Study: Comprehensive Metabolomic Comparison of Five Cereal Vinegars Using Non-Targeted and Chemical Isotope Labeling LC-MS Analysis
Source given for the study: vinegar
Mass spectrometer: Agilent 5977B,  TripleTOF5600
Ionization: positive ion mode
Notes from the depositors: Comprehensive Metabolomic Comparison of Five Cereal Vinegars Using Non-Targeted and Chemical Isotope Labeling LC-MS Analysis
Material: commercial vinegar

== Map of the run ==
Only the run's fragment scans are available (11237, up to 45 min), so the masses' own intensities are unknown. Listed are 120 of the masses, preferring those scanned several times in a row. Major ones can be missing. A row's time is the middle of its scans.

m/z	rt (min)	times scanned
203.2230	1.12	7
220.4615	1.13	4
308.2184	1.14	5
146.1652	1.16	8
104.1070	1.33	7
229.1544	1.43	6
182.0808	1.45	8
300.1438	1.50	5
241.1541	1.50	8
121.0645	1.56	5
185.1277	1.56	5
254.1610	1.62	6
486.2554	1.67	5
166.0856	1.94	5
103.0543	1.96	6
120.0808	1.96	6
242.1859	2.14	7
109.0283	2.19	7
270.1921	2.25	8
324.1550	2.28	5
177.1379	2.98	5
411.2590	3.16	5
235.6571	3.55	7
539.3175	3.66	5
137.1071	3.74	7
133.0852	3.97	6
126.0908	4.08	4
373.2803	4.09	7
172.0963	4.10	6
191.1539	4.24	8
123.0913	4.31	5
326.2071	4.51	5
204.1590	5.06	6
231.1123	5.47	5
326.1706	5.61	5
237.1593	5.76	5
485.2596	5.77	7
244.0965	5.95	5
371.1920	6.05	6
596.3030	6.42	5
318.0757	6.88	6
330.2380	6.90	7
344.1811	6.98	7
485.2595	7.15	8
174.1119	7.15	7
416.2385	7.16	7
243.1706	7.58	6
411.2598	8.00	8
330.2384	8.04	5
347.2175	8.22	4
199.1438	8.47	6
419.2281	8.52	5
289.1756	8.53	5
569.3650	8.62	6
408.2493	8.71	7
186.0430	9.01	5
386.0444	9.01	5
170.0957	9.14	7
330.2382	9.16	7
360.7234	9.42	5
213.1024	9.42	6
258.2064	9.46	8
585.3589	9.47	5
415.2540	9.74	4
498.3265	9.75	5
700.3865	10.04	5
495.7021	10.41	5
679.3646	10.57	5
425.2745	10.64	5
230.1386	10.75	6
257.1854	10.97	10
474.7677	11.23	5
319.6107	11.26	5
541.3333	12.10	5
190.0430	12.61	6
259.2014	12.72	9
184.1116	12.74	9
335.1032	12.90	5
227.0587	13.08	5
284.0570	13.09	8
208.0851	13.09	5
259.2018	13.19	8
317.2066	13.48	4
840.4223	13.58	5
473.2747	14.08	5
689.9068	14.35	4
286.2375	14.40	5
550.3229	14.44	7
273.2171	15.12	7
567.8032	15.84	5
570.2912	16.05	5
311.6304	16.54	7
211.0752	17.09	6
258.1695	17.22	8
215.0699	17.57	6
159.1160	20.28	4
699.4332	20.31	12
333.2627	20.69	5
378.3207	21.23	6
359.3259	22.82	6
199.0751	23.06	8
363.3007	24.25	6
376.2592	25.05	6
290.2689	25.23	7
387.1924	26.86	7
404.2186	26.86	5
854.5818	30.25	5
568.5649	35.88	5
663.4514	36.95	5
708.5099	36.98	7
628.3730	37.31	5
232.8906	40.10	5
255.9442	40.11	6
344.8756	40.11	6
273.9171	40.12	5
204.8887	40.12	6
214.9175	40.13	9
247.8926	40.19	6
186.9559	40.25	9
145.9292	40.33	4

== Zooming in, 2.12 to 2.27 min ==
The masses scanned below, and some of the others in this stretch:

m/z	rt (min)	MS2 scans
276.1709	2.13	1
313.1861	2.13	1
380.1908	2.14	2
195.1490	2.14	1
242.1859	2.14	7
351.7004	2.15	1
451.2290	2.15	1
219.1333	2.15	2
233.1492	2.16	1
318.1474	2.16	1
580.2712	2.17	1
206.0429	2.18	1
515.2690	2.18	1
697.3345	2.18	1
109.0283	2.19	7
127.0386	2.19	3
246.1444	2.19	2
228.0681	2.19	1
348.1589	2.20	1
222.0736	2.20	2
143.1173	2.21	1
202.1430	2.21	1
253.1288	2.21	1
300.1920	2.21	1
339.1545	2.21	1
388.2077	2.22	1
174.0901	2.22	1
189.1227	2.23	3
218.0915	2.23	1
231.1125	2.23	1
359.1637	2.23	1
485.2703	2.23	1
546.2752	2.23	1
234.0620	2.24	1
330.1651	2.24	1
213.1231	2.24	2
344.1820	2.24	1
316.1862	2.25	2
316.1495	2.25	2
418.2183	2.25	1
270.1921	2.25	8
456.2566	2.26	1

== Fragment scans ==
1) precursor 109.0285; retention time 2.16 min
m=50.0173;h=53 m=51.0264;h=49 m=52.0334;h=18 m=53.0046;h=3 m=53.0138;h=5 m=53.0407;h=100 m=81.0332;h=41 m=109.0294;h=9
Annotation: Ion C6H5O2+, likely [M+H]+ of C6H4O2; structure open. Some main peaks are unassigned, so the spectrum may be mixed.

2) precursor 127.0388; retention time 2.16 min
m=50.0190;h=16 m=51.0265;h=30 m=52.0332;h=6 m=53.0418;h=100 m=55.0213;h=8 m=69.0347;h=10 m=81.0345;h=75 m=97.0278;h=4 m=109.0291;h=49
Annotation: The ion is C6H7O3+. Another ion of the same compound would help confirm this. Some main peaks are unassigned, so the spectrum may be mixed.

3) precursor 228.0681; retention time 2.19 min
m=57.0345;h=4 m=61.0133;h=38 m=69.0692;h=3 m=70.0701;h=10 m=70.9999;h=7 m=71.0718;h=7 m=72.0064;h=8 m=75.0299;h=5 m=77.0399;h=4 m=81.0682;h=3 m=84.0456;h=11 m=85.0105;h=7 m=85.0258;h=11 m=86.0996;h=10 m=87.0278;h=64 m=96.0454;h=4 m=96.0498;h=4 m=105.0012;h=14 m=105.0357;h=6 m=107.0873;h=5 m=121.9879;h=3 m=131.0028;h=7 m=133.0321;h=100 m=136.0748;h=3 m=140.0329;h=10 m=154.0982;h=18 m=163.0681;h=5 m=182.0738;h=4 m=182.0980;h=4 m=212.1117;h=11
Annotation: Tentative composition C10H14NO3S+. This spectrum alone may not be enough to confirm it.

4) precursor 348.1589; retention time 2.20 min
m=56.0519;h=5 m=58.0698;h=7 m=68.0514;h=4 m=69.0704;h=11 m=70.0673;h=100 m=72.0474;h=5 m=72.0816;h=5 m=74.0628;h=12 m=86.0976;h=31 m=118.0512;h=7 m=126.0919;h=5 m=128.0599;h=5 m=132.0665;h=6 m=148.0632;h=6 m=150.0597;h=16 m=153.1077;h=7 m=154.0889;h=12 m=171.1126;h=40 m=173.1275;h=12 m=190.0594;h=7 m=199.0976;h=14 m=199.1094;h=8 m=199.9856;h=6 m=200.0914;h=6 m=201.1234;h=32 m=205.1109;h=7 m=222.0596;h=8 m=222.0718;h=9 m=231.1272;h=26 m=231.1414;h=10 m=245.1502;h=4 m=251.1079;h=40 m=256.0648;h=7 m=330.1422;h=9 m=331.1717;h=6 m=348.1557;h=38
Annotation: Tentative composition C14H26N3O5S+.
Fragment ions:
69.0704 C5H9+
72.0816 C4H10N+
86.0976 C5H12N+
126.0919 C7H12NO+
132.0665 C5H10NO3+
150.0597 C5H12NO2S+
171.1126 C8H15N2O2+
199.0976 C10H15O4+
199.1094 C9H15N2O3+
200.0914 C9H14NO4+
201.1234 C9H17N2O3+
222.0596 C11H12NO2S+
231.1414 C12H23O2S+
245.1502 C11H21N2O4+
251.1079 C9H19N2O4S+
256.0648 C11H14NO4S+
348.1557 C14H26N3O5S+ precursor
Chance of each structure for C14H25N3O5S [M+H]+:
Pro-Thr-Met, CSCCC(NC(=O)C(NC(=O)C1CCCN1)C(C)O)C(=O)O: 20%
CSCCC(NC(=O)C(CCO)NC(=O)C1CCCN1)C(=O)O (in silico): 5%
Met-Pro-Thr, CSCCC(N)C(=O)N1CCCC1C(=O)NC(C(=O)O)C(C)O: 4%
Pro-Met-Thr, CSCCC(NC(=O)C1CCCN1)C(=O)NC(C(=O)O)C(C)O: 4%
other: 67%

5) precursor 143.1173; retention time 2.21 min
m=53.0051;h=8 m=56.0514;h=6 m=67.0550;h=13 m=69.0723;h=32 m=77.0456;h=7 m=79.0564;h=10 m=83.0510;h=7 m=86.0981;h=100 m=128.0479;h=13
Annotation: Tentative composition C7H15N2O+. This scan alone may not settle the call. Some main peaks are unassigned, so the spectrum may be mixed.

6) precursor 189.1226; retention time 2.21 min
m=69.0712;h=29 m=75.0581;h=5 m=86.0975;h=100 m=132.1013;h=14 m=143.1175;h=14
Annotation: Ion C8H17N2O3+, likely [M+H]+ of C8H16N2O3; structure open. Class: Carboxylic acids and derivatives.
Fragment ions:
86.0975 C5H12N+
132.1013 C6H14NO2+
143.1175 C7H15N2O+
Chance of each structure for C8H16N2O3 [M+H]+:
Gly-Ile, CCC(C)C(NC(=O)CN)C(=O)O: 15%
Gly-Leu, CC(C)CC(NC(=O)CN)C(=O)O: 12%
other: 73%

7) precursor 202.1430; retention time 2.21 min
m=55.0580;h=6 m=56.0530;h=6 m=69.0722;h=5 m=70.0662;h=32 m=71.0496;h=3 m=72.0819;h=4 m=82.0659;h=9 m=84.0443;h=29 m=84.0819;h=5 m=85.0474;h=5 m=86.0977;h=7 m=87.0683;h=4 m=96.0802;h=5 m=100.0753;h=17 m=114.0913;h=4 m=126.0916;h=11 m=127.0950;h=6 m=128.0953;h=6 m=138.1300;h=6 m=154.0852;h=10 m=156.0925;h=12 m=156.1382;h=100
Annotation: Ion C10H20NO3+, likely [M+H]+ of C10H19NO3; structure open. Class: Carboxylic acids and derivatives.
Fragment ions:
70.0662 C4H8N+
82.0659 C5H8N+
84.0443 C4H6NO+
84.0819 C5H10N+
96.0802 C6H10N+
100.0753 C5H10NO+
114.0913 C6H12NO+
126.0916 C7H12NO+
156.1382 C9H18NO+
Chance of each structure for C10H19NO3 [M+H]+:
CC(=O)C(C)NC(CC(C)C)C(=O)O (in silico): 8%
CCC(C)C(NC(C)C(C)=O)C(=O)O (in silico): 7%
other: 85%

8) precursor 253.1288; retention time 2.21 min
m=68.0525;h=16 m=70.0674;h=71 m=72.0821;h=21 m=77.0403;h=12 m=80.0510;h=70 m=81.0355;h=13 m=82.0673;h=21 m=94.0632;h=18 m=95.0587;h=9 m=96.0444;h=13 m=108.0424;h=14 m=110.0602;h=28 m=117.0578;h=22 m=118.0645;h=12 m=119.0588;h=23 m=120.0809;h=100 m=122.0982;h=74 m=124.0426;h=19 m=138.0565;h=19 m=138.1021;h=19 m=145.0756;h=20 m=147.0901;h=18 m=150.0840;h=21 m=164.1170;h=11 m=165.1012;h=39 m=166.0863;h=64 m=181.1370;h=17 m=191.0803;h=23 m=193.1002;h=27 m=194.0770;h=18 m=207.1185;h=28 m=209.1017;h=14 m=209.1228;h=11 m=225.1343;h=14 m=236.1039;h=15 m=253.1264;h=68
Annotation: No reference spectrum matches. Formula: undetermined. Losses from the precursor: NH3 to 236.1039, CO to 225.1343. By mass alone: 145.0756 C9H9N2+, 120.0809 C8H10N+.

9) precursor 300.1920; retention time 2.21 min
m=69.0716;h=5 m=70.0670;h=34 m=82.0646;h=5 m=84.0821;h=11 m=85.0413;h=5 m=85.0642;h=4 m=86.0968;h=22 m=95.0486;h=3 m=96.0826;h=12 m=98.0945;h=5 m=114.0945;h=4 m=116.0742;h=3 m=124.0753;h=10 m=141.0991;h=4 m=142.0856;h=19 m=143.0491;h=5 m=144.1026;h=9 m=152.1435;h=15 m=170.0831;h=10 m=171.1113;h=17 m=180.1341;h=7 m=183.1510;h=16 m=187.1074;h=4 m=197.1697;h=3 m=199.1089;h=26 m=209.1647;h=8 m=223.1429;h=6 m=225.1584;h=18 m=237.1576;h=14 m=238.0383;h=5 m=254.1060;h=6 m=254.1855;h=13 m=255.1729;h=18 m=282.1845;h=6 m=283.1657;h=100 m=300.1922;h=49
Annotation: Ion C14H26N3O4+, likely [M+H]+ of C14H25N3O4; structure open.
Fragment ions:
82.0646 C5H8N+
85.0642 C5H9O+
86.0968 C5H12N+
124.0753 C7H10NO+
142.0856 C7H12NO2+
143.0491 C10H7O+
144.1026 C7H14NO2+
152.1435 C10H18N+
170.0831 C11H10N2+•
180.1341 C6H18N3O3+
199.1089 C9H15N2O3+
209.1647 C12H21N2O+
254.1855 C13H24N3O2+
283.1657 C14H23N2O4+
300.1922 C14H26N3O4+ precursor

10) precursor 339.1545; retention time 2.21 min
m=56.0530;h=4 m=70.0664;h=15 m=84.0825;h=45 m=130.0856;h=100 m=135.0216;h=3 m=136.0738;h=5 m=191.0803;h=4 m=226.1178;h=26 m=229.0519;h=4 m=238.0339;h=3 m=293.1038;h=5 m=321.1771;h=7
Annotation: Ion C16H23N2O6+, likely [M+H]+ of C16H22N2O6; structure open. Class: Carboxylic acids and derivatives.
Fragment ions:
130.0856 C6H12NO2+
293.1038 C15H17O6+

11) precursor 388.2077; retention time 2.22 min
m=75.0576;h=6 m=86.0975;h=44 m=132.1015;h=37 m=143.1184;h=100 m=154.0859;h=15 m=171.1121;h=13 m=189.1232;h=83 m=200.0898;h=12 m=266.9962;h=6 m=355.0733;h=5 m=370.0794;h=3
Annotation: Ion C17H30N3O7+, likely [M+H]+ of C17H29N3O7; structure open.
Fragment ions:
86.0975 C5H12N+
132.1015 C6H14NO2+
143.1184 C7H15N2O+
154.0859 C8H12NO2+
171.1121 C8H15N2O2+
189.1232 C8H17N2O3+

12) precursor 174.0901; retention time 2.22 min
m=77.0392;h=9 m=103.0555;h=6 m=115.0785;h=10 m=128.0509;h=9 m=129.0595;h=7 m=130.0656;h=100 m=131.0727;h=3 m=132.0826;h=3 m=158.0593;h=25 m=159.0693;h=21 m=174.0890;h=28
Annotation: Ion C11H12NO+, likely [M+H]+ of C11H11NO; structure open.
Fragment ions:
77.0392 C6H5+
130.0656 C9H8N+
158.0593 C10H8NO+

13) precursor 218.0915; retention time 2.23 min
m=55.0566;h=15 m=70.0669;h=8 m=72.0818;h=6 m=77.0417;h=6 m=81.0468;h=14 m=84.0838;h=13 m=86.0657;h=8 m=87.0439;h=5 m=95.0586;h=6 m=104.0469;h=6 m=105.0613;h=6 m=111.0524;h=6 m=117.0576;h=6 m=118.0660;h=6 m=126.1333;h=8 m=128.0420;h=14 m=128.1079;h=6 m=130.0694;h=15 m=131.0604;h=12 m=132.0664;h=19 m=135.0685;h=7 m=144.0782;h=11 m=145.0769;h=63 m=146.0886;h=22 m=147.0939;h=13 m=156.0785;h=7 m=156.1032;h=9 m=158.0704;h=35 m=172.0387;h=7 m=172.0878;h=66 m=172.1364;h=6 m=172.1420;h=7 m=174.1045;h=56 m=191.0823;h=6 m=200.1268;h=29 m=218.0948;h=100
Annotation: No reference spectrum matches. Formula: undetermined. Losses from the precursor: CH2O2 to 172.0878, C2H4O2 to 158.0704. By mass alone: 131.0604 C8H7N2+, 118.0660 C8H8N+, 87.0439 C4H7O2+, 72.0818 C4H10N+.

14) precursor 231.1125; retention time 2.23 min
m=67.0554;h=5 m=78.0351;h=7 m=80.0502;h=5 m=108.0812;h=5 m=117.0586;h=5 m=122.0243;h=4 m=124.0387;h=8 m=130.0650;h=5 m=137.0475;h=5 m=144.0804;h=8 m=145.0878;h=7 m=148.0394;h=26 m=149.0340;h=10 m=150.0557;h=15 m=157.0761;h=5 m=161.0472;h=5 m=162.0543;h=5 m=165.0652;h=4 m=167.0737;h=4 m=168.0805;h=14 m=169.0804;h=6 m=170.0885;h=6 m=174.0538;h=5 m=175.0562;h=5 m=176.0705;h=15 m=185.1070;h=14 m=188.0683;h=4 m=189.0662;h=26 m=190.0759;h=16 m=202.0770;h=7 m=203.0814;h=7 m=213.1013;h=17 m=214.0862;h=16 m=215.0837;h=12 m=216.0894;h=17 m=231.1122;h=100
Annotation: Ion C13H15N2O2+, likely [M+H]+ of C13H14N2O2; structure open.
Fragment ions:
67.0554 C5H7+
78.0351 C5H4N+
80.0502 C5H6N+
108.0812 C7H10N+
117.0586 C8H7N+•
122.0243 C6H4NO2+
124.0387 C6H6NO2+
130.0650 C9H8N+
137.0475 C7H7NO2+•
144.0804 C10H10N+
145.0878 C10H11N+•
148.0394 C8H6NO2+
149.0340 C7H5N2O2+
150.0557 C8H8NO2+
157.0761 C10H9N2+
161.0472 C9H7NO2+•
162.0543 C9H8NO2+
165.0652 C8H9N2O2+
167.0737 C12H9N+•
168.0805 C12H10N+
176.0705 C10H10NO2+
185.1070 C12H13N2+
189.0662 C10H9N2O2+
203.0814 C11H11N2O2+
213.1013 C13H13N2O+
214.0862 C13H12NO2+
216.0894 C12H12N2O2+•
231.1122 C13H15N2O2+ precursor

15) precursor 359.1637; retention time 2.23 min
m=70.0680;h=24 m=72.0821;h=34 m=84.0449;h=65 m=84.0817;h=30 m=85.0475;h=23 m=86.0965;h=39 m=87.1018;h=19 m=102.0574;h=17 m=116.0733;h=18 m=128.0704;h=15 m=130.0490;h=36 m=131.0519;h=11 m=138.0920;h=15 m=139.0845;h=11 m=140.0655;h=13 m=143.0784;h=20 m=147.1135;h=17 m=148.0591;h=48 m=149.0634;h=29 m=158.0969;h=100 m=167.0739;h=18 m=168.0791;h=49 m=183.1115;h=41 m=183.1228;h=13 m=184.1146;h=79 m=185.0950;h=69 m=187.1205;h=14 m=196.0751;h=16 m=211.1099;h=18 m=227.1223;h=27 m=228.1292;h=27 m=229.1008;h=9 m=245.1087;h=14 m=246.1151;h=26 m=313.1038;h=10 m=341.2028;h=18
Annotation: Tentative composition C15H24N3O7+. The selected precursor is its M+1 isotope peak.

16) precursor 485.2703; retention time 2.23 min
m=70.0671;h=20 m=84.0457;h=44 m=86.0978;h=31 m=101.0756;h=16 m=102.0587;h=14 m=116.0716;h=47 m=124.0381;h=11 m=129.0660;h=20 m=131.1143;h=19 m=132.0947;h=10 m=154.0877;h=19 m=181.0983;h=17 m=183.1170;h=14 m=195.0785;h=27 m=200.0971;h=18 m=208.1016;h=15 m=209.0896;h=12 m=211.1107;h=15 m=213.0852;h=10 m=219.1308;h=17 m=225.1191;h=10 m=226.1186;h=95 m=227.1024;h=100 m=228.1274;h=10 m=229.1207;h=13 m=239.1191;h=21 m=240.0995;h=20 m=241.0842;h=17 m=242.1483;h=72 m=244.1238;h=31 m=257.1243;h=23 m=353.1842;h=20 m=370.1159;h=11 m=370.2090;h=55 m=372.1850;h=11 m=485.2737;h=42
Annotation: Ion C21H37N6O7+, likely [M+H]+ of C21H36N6O7; structure open. Class: Polypeptides.
Fragment ions:
116.0716 C5H10NO2+
124.0381 C4H4N4O+•
129.0660 C5H9N2O2+
181.0983 C9H13N2O2+
183.1170 C14H15+
195.0785 C12H9N3+•
225.1191 C6H17N4O5+
226.1186 C10H16N3O3+
227.1024 C10H15N2O4+
228.1274 C14H16N2O+•
229.1207 C11H13N6+
239.1191 C15H15N2O+
241.0842 C11H9N6O+
242.1483 C9H18N6O2+•
257.1243 C10H17N4O4+
370.2090 C16H28N5O5+
485.2737 C21H37N6O7+ precursor

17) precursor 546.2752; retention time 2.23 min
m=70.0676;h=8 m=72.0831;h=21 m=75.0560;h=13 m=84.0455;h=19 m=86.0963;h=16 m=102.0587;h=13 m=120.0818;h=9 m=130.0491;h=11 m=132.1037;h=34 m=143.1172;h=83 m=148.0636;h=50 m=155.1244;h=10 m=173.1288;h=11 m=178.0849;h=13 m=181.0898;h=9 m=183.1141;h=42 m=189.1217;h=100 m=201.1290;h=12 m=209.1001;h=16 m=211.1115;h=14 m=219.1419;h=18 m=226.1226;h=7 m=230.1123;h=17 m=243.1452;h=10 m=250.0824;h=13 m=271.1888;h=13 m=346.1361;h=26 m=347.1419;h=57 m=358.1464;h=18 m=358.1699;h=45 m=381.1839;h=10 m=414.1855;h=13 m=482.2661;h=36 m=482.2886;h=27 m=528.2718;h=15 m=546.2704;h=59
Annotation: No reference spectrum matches. Formula: undetermined. By mass alone: 120.0818 C8H10N+, 86.0963 C5H12N+, 84.0455 C4H6NO+, 75.0560 C2H7N2O+.

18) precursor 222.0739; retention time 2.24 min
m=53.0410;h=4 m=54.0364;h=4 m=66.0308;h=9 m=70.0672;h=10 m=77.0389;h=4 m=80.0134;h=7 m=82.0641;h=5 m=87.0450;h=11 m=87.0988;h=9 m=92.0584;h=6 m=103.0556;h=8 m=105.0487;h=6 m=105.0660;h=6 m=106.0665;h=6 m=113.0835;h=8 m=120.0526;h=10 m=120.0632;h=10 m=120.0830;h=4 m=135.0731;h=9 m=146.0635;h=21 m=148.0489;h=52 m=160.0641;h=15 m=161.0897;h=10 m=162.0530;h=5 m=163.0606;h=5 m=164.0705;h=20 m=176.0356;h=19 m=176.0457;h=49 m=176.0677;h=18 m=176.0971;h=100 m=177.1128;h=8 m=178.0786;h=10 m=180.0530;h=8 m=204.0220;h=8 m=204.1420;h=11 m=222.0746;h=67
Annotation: Tentative composition C9H13NNaO4+. Another ion of the same compound would help confirm this.

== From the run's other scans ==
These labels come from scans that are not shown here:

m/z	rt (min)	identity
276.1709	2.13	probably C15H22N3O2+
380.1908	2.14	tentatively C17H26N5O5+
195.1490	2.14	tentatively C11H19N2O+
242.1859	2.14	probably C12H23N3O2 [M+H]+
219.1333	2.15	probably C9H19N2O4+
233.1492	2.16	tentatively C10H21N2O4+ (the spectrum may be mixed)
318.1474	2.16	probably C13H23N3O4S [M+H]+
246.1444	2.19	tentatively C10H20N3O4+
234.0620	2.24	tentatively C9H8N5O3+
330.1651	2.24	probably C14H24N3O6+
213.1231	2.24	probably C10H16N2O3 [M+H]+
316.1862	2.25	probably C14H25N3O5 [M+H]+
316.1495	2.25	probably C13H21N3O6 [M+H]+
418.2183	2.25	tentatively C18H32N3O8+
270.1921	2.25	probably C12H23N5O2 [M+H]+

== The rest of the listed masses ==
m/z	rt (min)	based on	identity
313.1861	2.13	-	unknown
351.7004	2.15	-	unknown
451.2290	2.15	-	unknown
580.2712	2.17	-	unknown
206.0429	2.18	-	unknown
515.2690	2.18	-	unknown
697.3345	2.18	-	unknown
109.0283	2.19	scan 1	probably C6H4O2 [M+H]+ (the spectrum may be mixed)
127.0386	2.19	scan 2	probably C6H7O3+ (the spectrum may be mixed)
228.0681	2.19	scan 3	tentatively C10H14NO3S+
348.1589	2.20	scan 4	tentatively C14H26N3O5S+
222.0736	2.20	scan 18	tentatively C9H13NNaO4+
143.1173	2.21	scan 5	tentatively C7H15N2O+ (the spectrum may be mixed)
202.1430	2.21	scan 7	probably C10H19NO3 [M+H]+
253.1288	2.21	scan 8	unknown
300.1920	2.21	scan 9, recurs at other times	probably C14H25N3O4 [M+H]+ (perhaps background, or a peak's tail)
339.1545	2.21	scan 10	probably C16H22N2O6 [M+H]+
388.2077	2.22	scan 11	probably C17H29N3O7 [M+H]+
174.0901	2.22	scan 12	probably C11H11NO [M+H]+
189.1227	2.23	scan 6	probably C8H16N2O3 [M+H]+
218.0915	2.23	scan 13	unknown
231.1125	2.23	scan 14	probably C13H14N2O2 [M+H]+
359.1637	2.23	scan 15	perhaps an isotope peak of C15H24N3O7+
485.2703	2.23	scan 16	probably C21H36N6O7 [M+H]+
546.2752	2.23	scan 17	unknown
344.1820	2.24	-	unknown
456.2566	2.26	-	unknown